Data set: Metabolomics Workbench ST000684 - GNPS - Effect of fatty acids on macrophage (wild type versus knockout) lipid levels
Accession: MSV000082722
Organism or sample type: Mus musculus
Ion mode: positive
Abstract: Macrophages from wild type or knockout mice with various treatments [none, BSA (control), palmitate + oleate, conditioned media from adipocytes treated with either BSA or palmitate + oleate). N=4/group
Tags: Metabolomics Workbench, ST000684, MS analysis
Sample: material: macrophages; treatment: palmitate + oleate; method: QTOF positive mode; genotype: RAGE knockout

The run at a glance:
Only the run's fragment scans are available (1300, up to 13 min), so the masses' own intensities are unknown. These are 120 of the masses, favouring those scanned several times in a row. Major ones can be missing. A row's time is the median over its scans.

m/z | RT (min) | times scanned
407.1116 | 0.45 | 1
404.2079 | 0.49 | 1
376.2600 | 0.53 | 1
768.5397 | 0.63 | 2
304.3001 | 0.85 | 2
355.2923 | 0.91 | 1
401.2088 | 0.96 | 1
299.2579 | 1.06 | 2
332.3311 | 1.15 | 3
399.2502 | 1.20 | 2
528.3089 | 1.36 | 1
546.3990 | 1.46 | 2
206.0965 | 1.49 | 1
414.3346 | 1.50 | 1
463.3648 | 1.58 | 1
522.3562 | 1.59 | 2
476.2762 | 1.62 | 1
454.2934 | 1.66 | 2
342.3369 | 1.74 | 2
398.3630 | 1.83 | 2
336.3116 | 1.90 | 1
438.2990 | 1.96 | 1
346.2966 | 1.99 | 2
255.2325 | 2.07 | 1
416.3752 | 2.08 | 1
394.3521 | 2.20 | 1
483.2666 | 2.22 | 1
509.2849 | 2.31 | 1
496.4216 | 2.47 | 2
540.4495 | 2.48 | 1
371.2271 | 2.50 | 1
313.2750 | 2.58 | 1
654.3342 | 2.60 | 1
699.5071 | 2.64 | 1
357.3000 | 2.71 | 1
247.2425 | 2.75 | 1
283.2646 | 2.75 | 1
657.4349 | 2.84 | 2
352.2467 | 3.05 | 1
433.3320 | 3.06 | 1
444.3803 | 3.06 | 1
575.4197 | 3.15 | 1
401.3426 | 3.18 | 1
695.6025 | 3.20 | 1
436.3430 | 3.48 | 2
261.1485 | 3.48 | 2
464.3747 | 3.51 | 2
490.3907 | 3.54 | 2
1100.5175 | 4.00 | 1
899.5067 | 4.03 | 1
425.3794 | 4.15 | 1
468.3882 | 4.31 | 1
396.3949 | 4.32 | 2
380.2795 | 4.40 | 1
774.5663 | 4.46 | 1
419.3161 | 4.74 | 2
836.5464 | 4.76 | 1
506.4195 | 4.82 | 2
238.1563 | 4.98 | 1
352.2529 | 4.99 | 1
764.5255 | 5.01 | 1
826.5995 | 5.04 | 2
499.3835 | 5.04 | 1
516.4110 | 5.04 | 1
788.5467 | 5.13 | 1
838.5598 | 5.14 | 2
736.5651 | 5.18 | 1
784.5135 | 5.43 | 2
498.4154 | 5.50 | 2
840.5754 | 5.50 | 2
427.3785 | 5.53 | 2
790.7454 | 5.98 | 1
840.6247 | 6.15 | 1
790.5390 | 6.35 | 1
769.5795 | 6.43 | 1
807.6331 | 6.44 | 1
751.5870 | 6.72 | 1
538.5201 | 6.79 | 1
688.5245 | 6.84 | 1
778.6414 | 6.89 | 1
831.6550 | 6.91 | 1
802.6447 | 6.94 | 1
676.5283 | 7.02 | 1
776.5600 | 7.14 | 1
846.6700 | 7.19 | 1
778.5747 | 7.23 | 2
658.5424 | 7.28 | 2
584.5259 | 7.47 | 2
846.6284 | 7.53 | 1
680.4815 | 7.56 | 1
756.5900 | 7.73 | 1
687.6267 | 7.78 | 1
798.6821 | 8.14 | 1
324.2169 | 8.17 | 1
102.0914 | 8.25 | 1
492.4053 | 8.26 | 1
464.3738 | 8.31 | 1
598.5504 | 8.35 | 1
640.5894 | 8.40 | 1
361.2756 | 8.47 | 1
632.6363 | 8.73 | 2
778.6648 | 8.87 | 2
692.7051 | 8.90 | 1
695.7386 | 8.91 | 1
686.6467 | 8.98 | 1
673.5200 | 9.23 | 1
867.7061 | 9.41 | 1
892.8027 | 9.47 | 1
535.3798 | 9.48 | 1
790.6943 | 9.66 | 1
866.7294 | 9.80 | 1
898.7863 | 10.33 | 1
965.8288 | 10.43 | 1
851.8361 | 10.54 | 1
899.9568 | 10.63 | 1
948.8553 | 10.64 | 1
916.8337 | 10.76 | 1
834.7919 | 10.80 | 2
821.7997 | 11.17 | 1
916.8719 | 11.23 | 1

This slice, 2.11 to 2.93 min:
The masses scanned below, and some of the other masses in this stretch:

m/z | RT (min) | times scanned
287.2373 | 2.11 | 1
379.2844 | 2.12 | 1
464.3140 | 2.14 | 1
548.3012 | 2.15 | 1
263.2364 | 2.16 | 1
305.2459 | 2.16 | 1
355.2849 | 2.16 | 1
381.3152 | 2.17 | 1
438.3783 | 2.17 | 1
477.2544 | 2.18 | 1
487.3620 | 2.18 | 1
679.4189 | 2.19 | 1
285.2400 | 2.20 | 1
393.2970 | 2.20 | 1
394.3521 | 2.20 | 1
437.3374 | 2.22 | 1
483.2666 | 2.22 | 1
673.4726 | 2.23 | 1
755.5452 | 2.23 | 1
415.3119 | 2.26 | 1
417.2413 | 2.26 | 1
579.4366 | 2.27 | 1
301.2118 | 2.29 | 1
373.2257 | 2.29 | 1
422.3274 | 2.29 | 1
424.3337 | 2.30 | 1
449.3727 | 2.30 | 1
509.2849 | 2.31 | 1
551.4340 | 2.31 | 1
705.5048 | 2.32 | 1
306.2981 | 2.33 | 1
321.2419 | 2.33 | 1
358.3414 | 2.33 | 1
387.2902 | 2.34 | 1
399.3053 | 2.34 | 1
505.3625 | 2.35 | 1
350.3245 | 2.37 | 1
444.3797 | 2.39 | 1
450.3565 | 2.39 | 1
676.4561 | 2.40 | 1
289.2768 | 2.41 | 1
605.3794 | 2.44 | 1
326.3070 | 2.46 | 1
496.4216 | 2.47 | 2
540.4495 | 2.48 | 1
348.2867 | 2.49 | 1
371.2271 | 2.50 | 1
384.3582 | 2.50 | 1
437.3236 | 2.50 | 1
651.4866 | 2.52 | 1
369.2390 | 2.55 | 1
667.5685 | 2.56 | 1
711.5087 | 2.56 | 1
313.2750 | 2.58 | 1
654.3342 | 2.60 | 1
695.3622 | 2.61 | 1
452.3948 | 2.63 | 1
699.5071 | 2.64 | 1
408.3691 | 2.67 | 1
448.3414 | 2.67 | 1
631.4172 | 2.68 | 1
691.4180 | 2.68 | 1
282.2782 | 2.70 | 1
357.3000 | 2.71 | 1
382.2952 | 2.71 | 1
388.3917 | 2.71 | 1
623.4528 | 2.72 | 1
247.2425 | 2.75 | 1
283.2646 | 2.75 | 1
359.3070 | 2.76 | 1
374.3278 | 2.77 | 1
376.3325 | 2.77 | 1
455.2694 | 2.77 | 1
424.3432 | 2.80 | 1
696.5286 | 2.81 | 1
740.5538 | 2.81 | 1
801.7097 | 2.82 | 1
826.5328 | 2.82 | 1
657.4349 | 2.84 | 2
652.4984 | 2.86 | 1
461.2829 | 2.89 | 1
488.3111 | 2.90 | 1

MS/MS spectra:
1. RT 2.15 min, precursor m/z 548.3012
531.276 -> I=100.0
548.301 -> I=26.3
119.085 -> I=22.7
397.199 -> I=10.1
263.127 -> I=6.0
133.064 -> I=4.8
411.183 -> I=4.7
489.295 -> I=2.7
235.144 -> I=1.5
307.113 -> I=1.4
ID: Ion C33H42NO6+, likely [M+NH4]+ of C33H38O6; structure open. Confidence 0.90.
Peak formulas, by exact mass:
  119.085: C9H11+
  133.064: C9H9O+
  263.127: C15H19O4+
  397.199: C24H29O5+ (loss of C9H13NO)
  531.276: C33H39O6+ (loss of NH3)
  548.301: C33H42NO6+ (precursor)

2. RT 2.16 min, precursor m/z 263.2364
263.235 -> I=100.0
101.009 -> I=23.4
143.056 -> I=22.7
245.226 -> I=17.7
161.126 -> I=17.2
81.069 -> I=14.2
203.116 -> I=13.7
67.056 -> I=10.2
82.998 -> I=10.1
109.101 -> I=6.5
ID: Precursor loses H2O to 245.226. Small ions: 109.101 C8H13+, 81.069 C6H9+. No formula scored well. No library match.

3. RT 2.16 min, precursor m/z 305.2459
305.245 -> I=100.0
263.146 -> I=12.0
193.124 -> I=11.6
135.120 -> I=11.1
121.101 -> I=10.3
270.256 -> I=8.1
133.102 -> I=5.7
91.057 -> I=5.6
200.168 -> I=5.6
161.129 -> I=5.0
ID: Small ions: 121.101 C9H13+. No formula scored well. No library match.

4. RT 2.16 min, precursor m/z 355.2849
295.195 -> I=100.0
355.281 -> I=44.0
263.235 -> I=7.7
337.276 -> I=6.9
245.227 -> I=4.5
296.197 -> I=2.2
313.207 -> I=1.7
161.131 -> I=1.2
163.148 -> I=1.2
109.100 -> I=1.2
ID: Best ion formula, uncertain: C21H39O4+. This scan alone may not settle the call. Much of the strong signal is not assigned to this ion.

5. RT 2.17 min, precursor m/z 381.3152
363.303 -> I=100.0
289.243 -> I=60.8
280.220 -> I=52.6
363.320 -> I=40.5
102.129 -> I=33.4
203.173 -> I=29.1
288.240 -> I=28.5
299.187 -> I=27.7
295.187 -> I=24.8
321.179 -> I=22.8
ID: Best ion formula, uncertain: C27H41O+. This scan alone may not settle the call.

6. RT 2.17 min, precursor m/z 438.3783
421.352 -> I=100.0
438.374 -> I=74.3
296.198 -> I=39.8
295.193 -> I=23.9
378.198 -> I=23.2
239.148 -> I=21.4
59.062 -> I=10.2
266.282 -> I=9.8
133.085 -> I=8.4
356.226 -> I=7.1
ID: Precursor loses NH3 to 421.352. No formula scored well. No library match.

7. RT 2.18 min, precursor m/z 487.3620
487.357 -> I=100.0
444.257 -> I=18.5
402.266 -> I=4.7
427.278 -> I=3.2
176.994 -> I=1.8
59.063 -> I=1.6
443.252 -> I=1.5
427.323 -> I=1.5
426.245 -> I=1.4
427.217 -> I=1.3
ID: Composition C25H52NaO7+; not identified further. This ion alone may not settle the call.

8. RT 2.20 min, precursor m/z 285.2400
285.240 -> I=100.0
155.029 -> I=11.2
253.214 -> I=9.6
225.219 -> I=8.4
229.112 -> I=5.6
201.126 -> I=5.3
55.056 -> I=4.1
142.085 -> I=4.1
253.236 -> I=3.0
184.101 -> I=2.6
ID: Precursor loses CH4O to 253.214, C2H4O2 to 225.219. No formula scored well. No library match.

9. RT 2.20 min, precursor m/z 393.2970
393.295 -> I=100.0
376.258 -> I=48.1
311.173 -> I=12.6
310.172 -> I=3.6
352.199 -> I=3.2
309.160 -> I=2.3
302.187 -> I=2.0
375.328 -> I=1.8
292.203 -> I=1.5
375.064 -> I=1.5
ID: Best ion formula, uncertain: C22H42NaO4+. This ion alone may not settle the call.

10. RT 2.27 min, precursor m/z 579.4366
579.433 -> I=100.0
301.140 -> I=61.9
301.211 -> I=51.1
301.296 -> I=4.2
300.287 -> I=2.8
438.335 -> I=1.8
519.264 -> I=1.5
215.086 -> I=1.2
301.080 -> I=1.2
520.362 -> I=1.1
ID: Formula candidates: C33H59N2O6+, score 0.30. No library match.

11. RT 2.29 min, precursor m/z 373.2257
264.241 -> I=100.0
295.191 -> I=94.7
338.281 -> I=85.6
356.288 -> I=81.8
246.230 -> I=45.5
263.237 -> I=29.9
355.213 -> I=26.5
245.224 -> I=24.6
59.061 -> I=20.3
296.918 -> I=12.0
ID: Precursor loses H2O to 355.213. Small ions: 59.061 C2H7N2+. No formula scored well. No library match.

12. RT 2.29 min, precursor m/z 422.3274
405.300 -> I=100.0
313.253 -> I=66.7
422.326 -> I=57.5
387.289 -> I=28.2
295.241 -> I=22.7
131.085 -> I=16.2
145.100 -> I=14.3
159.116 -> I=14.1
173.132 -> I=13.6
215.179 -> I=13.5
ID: Ion C25H44NO4+, likely [M+NH4]+ of C25H40O4; structure open. Confidence 0.99. Class: Glycerolipids.
Peak formulas, by exact mass:
  131.085: C10H11+
  145.100: C11H13+
  159.116: C12H15+
  173.132: C13H17+
  215.179: C16H23+
  295.241: C22H31+
  313.253: C22H33O+
  387.289: C25H39O3+ (loss of H2O + NH3)
  405.300: C25H41O4+ (loss of NH3)
  422.326: C25H44NO4+ (precursor)

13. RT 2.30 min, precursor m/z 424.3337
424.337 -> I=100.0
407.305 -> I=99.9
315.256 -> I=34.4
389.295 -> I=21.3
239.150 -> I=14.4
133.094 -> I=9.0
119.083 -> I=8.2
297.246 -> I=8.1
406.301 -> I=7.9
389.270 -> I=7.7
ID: Best ion formula, uncertain: C25H44NO4+. What was isolated is the M+2 isotope of that ion. Confidence 0.74.

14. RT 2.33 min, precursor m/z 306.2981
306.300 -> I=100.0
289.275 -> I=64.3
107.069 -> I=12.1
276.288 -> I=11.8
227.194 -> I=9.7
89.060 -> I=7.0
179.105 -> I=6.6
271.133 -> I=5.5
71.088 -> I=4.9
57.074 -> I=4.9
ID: Small ions: 89.060 C4H9O2+. No formula scored well. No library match.

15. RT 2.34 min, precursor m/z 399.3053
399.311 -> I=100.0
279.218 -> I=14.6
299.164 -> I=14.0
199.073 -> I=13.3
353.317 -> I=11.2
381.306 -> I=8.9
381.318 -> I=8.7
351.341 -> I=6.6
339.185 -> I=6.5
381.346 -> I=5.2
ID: No formula scored well. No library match.

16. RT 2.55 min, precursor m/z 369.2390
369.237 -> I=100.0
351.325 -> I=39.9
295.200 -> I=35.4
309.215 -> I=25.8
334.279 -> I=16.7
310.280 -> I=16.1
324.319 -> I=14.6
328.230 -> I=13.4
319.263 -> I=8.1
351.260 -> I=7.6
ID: No formula scored well. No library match.

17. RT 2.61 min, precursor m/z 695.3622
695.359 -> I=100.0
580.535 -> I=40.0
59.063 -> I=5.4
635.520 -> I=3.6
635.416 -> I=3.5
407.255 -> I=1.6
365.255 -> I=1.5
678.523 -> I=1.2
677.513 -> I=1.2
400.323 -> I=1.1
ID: Best ion formula, uncertain: C35H57N2O8P2+. This ion alone may not settle the call.

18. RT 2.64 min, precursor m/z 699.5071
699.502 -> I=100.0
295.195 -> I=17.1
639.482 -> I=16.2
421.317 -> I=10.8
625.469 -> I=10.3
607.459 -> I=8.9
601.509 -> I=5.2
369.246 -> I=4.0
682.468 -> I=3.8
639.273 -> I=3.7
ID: Precursor loses C2H4O2 to 639.482. Formula candidates: C38H72N2O7P+, score 0.11. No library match.

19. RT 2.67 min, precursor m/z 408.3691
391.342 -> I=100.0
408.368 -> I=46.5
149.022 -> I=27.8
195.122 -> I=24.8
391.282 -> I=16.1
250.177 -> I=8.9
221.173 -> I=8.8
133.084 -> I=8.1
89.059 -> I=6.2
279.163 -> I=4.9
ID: Best ion formula, uncertain: C22H50NO5+. Confidence 0.66.
Candidates for C22H46O5 [M+NH4]+, with the chance of each:
  2-[2-[2-(2-tetradecoxyethoxy)ethoxy]ethoxy]ethanol, CCCCCCCCCCCCCCOCCOCCOCCOCCO, p=0.21
  CC(C)CCCC(C)CCCC(C)CCCOCC(O)COCC(O)CO, p=0.14
  3-(3-hexadecoxy-2-hydroxypropoxy)propane-1,2-diol, CCCCCCCCCCCCCCCCOCC(O)COCC(O)CO, p=0.03
  none of these, p=0.62
Peak formulas, by exact mass:
  195.122: C8H19O5+
  391.342: C22H47O5+ (loss of NH3)
  408.368: C22H50NO5+ (precursor)

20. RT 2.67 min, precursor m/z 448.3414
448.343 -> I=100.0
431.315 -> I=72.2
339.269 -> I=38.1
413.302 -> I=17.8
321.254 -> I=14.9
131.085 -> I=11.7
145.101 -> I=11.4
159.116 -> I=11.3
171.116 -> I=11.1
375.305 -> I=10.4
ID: Likely the lipid MG 24:6 (C27H42O4, [M+NH4]+). Confidence 0.72.
Peak formulas, by exact mass:
  131.085: C10H11+
  145.101: C11H13+
  159.116: C12H15+
  171.116: C13H15+
  339.269: C24H35O+
  431.315: C27H43O4+ (loss of NH3)
  448.343: C27H46NO4+ (precursor)

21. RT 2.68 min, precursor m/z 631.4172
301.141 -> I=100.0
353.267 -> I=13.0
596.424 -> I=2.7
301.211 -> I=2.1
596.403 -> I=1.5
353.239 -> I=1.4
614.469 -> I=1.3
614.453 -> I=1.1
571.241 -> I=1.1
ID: Formula candidates: C32H59N2O10+, score 0.08. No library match.

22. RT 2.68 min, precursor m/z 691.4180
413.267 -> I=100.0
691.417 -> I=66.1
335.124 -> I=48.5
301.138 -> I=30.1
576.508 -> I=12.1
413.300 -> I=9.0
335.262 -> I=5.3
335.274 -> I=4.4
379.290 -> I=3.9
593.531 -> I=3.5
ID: Best ion formula, uncertain: C40H60NaO8+. Confidence 0.56.
Peak formulas, by exact mass:
  335.124: C19H20NaO4+
  335.274: C25H35+
  691.417: C40H60NaO8+ (precursor)

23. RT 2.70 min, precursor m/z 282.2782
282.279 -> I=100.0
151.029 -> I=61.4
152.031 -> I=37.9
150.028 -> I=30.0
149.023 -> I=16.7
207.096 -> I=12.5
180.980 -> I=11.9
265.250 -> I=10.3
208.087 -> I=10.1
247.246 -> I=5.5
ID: Best ion formula, uncertain: C18H36NO+. This scan alone may not settle the call. Much of the strong signal is not assigned to this ion.

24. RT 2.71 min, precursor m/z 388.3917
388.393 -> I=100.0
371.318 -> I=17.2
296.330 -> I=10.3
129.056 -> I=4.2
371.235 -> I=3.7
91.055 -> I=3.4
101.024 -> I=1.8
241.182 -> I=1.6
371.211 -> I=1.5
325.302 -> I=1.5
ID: Composition C27H50N+; not identified further.

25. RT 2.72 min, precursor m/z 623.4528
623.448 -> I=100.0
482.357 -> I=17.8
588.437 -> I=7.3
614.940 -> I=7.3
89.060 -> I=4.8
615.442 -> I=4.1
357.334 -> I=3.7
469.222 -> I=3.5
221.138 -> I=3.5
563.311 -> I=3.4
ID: Best ion formula, uncertain: C36H63O8+. Confidence 0.66.
Peak formulas, by exact mass:
  357.334: C22H45O3+
  482.357: C28H50O6+•
  588.437: C36H60O6+•
  623.448: C36H63O8+ (precursor)

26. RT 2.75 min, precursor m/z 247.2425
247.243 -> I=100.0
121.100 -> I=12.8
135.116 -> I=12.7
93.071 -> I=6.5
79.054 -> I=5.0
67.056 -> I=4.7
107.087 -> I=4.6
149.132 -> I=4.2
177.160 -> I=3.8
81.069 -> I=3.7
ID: Composition C18H31+; not identified further. May be an in-source fragment. Confidence 0.94.
Peak formulas, by exact mass:
  79.054: C6H7+ (loss of C12H24)
  81.069: C6H9+ (loss of C12H22)
  121.100: C9H13+ (loss of C9H18)
  135.116: C10H15+ (loss of C8H16)
  149.132: C11H17+ (loss of C7H14)
  247.243: C18H31+ (precursor)

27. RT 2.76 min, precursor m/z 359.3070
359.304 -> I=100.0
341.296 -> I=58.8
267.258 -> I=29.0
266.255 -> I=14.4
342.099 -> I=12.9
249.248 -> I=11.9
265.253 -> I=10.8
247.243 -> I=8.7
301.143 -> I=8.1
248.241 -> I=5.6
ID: Precursor loses H2O to 341.296. No formula scored well. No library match.

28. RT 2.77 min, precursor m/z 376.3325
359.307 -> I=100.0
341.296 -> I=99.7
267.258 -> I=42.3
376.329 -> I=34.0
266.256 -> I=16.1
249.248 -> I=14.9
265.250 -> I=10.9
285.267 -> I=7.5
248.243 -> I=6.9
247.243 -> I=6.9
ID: Precursor loses NH3 to 359.307, H2O + NH3 to 341.296. No formula scored well. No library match.

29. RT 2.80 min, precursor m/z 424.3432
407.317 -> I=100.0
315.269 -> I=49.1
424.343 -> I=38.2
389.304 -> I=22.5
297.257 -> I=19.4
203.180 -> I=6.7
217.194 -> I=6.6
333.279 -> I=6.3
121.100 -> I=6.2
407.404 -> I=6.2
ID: Composition C25H46NO4+; not identified further. Confidence 0.99.
Peak formulas, by exact mass:
  121.100: C9H13+
  203.180: C15H23+
  297.257: C22H33+
  315.269: C22H35O+
  333.279: C22H37O2+ (loss of C3H9NO2)
  389.304: C25H41O3+ (loss of H2O + NH3)
  407.317: C25H43O4+ (loss of NH3)
  424.343: C25H46NO4+ (precursor)

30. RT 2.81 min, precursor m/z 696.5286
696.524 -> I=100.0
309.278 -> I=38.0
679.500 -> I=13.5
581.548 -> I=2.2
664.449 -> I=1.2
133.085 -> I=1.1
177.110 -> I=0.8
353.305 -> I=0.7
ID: Tentatively CCCCCCCCC=CCCCCCCCC(=O)OCCOCCOCCOCCOCCOCCOCCOCCOCCO or a related isomer (C36H70O11, [M+NH4]+). Confidence 0.59. Class: Fatty Acyls.
Peak formulas, by exact mass:
  309.278: C20H37O2+
  679.500: C36H71O11+ (loss of NH3)
  696.524: C36H74NO11+ (precursor)

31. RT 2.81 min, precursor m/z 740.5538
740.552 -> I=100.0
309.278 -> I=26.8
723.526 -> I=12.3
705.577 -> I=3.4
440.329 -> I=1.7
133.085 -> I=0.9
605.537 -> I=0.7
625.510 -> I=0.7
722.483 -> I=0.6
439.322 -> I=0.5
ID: Ion C38H78NO12+, likely [M+NH4]+ of C38H74O12; structure open. Confidence 0.95. Class: Fatty Acyls.
Candidates for C38H74O12 [M+NH4]+, with the chance of each:
  CCCCCCCCC=CCCCCCCCC(=O)OCCOCCOCCOCCOCCOCCOCCOCCOCCOCCO (in silico), p=0.19
  none of these, p=0.81
Peak formulas, by exact mass:
  309.278: C20H37O2+
  723.526: C38H75O12+ (loss of NH3)
  740.552: C38H78NO12+ (precursor)

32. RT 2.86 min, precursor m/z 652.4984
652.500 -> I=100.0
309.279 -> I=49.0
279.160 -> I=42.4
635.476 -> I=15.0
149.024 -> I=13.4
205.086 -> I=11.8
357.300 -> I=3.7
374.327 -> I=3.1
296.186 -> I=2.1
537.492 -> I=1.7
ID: Tentatively CCCCCCCCC=CCCCCCCCC(=O)OCCOCCOCCOCCOCCOCCOCCOCCO or a related isomer (C34H66O10, [M+NH4]+). Confidence 0.66.
Peak formulas, by exact mass:
  149.024: C8H5O3+
  205.086: C12H13O3+
  279.160: C16H23O4+
  296.186: C16H26NO4+
  309.279: C20H37O2+
  357.300: C21H41O4+
  374.327: C21H44NO4+
  635.476: C34H67O10+ (loss of NH3)
  652.500: C34H70NO10+ (precursor)

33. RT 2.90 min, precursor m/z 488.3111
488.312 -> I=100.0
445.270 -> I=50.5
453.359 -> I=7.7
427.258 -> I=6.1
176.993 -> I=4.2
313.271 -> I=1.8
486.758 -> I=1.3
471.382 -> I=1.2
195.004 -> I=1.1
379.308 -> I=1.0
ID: A weak lead: LPE O-18:1, C23H48NO6P, [M+Na]+. Confidence 0.69.
Peak formulas, by exact mass:
  176.993: C3H7NaO5P+
  427.258: C21H41NaO5P+ (loss of C2H7NO)
  445.270: C21H43NaO6P+ (loss of C2H5N)
  488.312: C23H48NNaO6P+ (precursor)

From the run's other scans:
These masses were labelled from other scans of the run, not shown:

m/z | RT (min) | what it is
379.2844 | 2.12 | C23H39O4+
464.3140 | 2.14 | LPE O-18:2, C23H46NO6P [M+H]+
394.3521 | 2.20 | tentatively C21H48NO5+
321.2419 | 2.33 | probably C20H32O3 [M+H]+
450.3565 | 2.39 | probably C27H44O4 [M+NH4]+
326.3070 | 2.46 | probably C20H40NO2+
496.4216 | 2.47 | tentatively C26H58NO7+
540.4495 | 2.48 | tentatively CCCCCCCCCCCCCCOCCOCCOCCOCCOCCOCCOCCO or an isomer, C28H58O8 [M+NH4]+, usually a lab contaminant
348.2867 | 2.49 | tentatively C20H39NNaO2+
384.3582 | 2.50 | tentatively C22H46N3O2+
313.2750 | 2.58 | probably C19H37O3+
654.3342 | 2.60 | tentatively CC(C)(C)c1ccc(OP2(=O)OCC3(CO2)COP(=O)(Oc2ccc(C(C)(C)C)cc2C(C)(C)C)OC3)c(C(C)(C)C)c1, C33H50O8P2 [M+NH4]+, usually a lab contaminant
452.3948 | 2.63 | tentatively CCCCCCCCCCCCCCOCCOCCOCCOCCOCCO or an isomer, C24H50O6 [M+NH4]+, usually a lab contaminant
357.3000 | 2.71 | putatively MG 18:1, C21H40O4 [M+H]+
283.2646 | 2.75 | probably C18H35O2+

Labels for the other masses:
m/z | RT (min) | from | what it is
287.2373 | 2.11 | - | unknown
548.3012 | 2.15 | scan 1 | probably C33H38O6 [M+NH4]+
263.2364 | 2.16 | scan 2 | unknown
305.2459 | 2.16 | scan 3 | unknown
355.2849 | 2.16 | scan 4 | tentatively C21H39O4+ (the spectrum may be mixed)
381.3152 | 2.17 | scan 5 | tentatively C27H41O+
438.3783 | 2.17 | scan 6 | unknown
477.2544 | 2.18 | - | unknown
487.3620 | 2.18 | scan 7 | probably C25H52NaO7+
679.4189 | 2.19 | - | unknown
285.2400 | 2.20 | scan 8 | unknown
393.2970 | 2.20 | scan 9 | tentatively C22H42NaO4+
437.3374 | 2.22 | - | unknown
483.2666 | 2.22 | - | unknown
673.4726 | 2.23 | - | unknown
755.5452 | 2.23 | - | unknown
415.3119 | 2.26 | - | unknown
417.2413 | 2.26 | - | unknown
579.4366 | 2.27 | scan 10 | unknown
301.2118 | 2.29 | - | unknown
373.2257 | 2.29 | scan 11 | unknown
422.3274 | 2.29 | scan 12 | probably C25H40O4 [M+NH4]+
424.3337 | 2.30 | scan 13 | perhaps an isotope peak of C25H44NO4+
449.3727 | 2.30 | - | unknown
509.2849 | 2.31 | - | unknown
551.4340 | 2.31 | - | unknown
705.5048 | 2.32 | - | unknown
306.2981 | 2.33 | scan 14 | unknown
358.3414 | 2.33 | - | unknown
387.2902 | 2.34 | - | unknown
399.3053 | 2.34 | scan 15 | unknown
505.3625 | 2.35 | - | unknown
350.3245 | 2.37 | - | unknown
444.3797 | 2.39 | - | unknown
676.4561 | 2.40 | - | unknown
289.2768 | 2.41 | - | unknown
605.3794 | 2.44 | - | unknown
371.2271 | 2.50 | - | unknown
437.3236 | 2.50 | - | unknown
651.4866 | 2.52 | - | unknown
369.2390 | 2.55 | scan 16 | unknown
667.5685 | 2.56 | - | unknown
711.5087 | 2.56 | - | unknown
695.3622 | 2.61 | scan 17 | tentatively C35H57N2O8P2+
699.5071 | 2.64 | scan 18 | unknown
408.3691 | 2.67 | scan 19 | tentatively C22H50NO5+
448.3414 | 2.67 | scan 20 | likely MG 24:6, C27H42O4 [M+NH4]+
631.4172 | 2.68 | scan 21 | unknown
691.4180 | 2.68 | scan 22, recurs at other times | tentatively C40H60NaO8+ (perhaps background, or a peak's tail)
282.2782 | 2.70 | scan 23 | tentatively C18H36NO+ (the spectrum may be mixed)
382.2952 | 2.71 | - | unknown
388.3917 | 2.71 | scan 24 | probably C27H50N+
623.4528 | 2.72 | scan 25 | tentatively C36H63O8+
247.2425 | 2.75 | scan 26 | probably C18H31+
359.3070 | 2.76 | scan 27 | unknown
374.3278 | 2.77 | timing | probably [M+NH4]+ of the molecule that gives 357.3000 (putatively MG 18:1)
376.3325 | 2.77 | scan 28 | unknown
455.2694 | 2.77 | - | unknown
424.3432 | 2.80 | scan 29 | C25H46NO4+
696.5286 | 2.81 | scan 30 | tentatively CCCCCCCCC=CCCCCCCCC(=O)OCCOCCOCCOCCOCCOCCOCCOCCOCCO or an isomer, C36H70O11 [M+NH4]+, usually a lab contaminant
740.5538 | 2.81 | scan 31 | probably C38H74O12 [M+NH4]+
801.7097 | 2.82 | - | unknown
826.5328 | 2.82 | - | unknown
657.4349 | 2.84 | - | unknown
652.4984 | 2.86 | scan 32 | tentatively CCCCCCCCC=CCCCCCCCC(=O)OCCOCCOCCOCCOCCOCCOCCOCCO or an isomer, C34H66O10 [M+NH4]+, usually a lab contaminant
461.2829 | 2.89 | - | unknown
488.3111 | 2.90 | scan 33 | tentatively LPE O-18:1, C23H48NO6P [M+Na]+

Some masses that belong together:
- At 2.71 min, 2 masses probably come from one molecule, putatively MG 18:1 (C21H40O4): 357.3000 [M+H]+ and 374.3278 [M+NH4]+.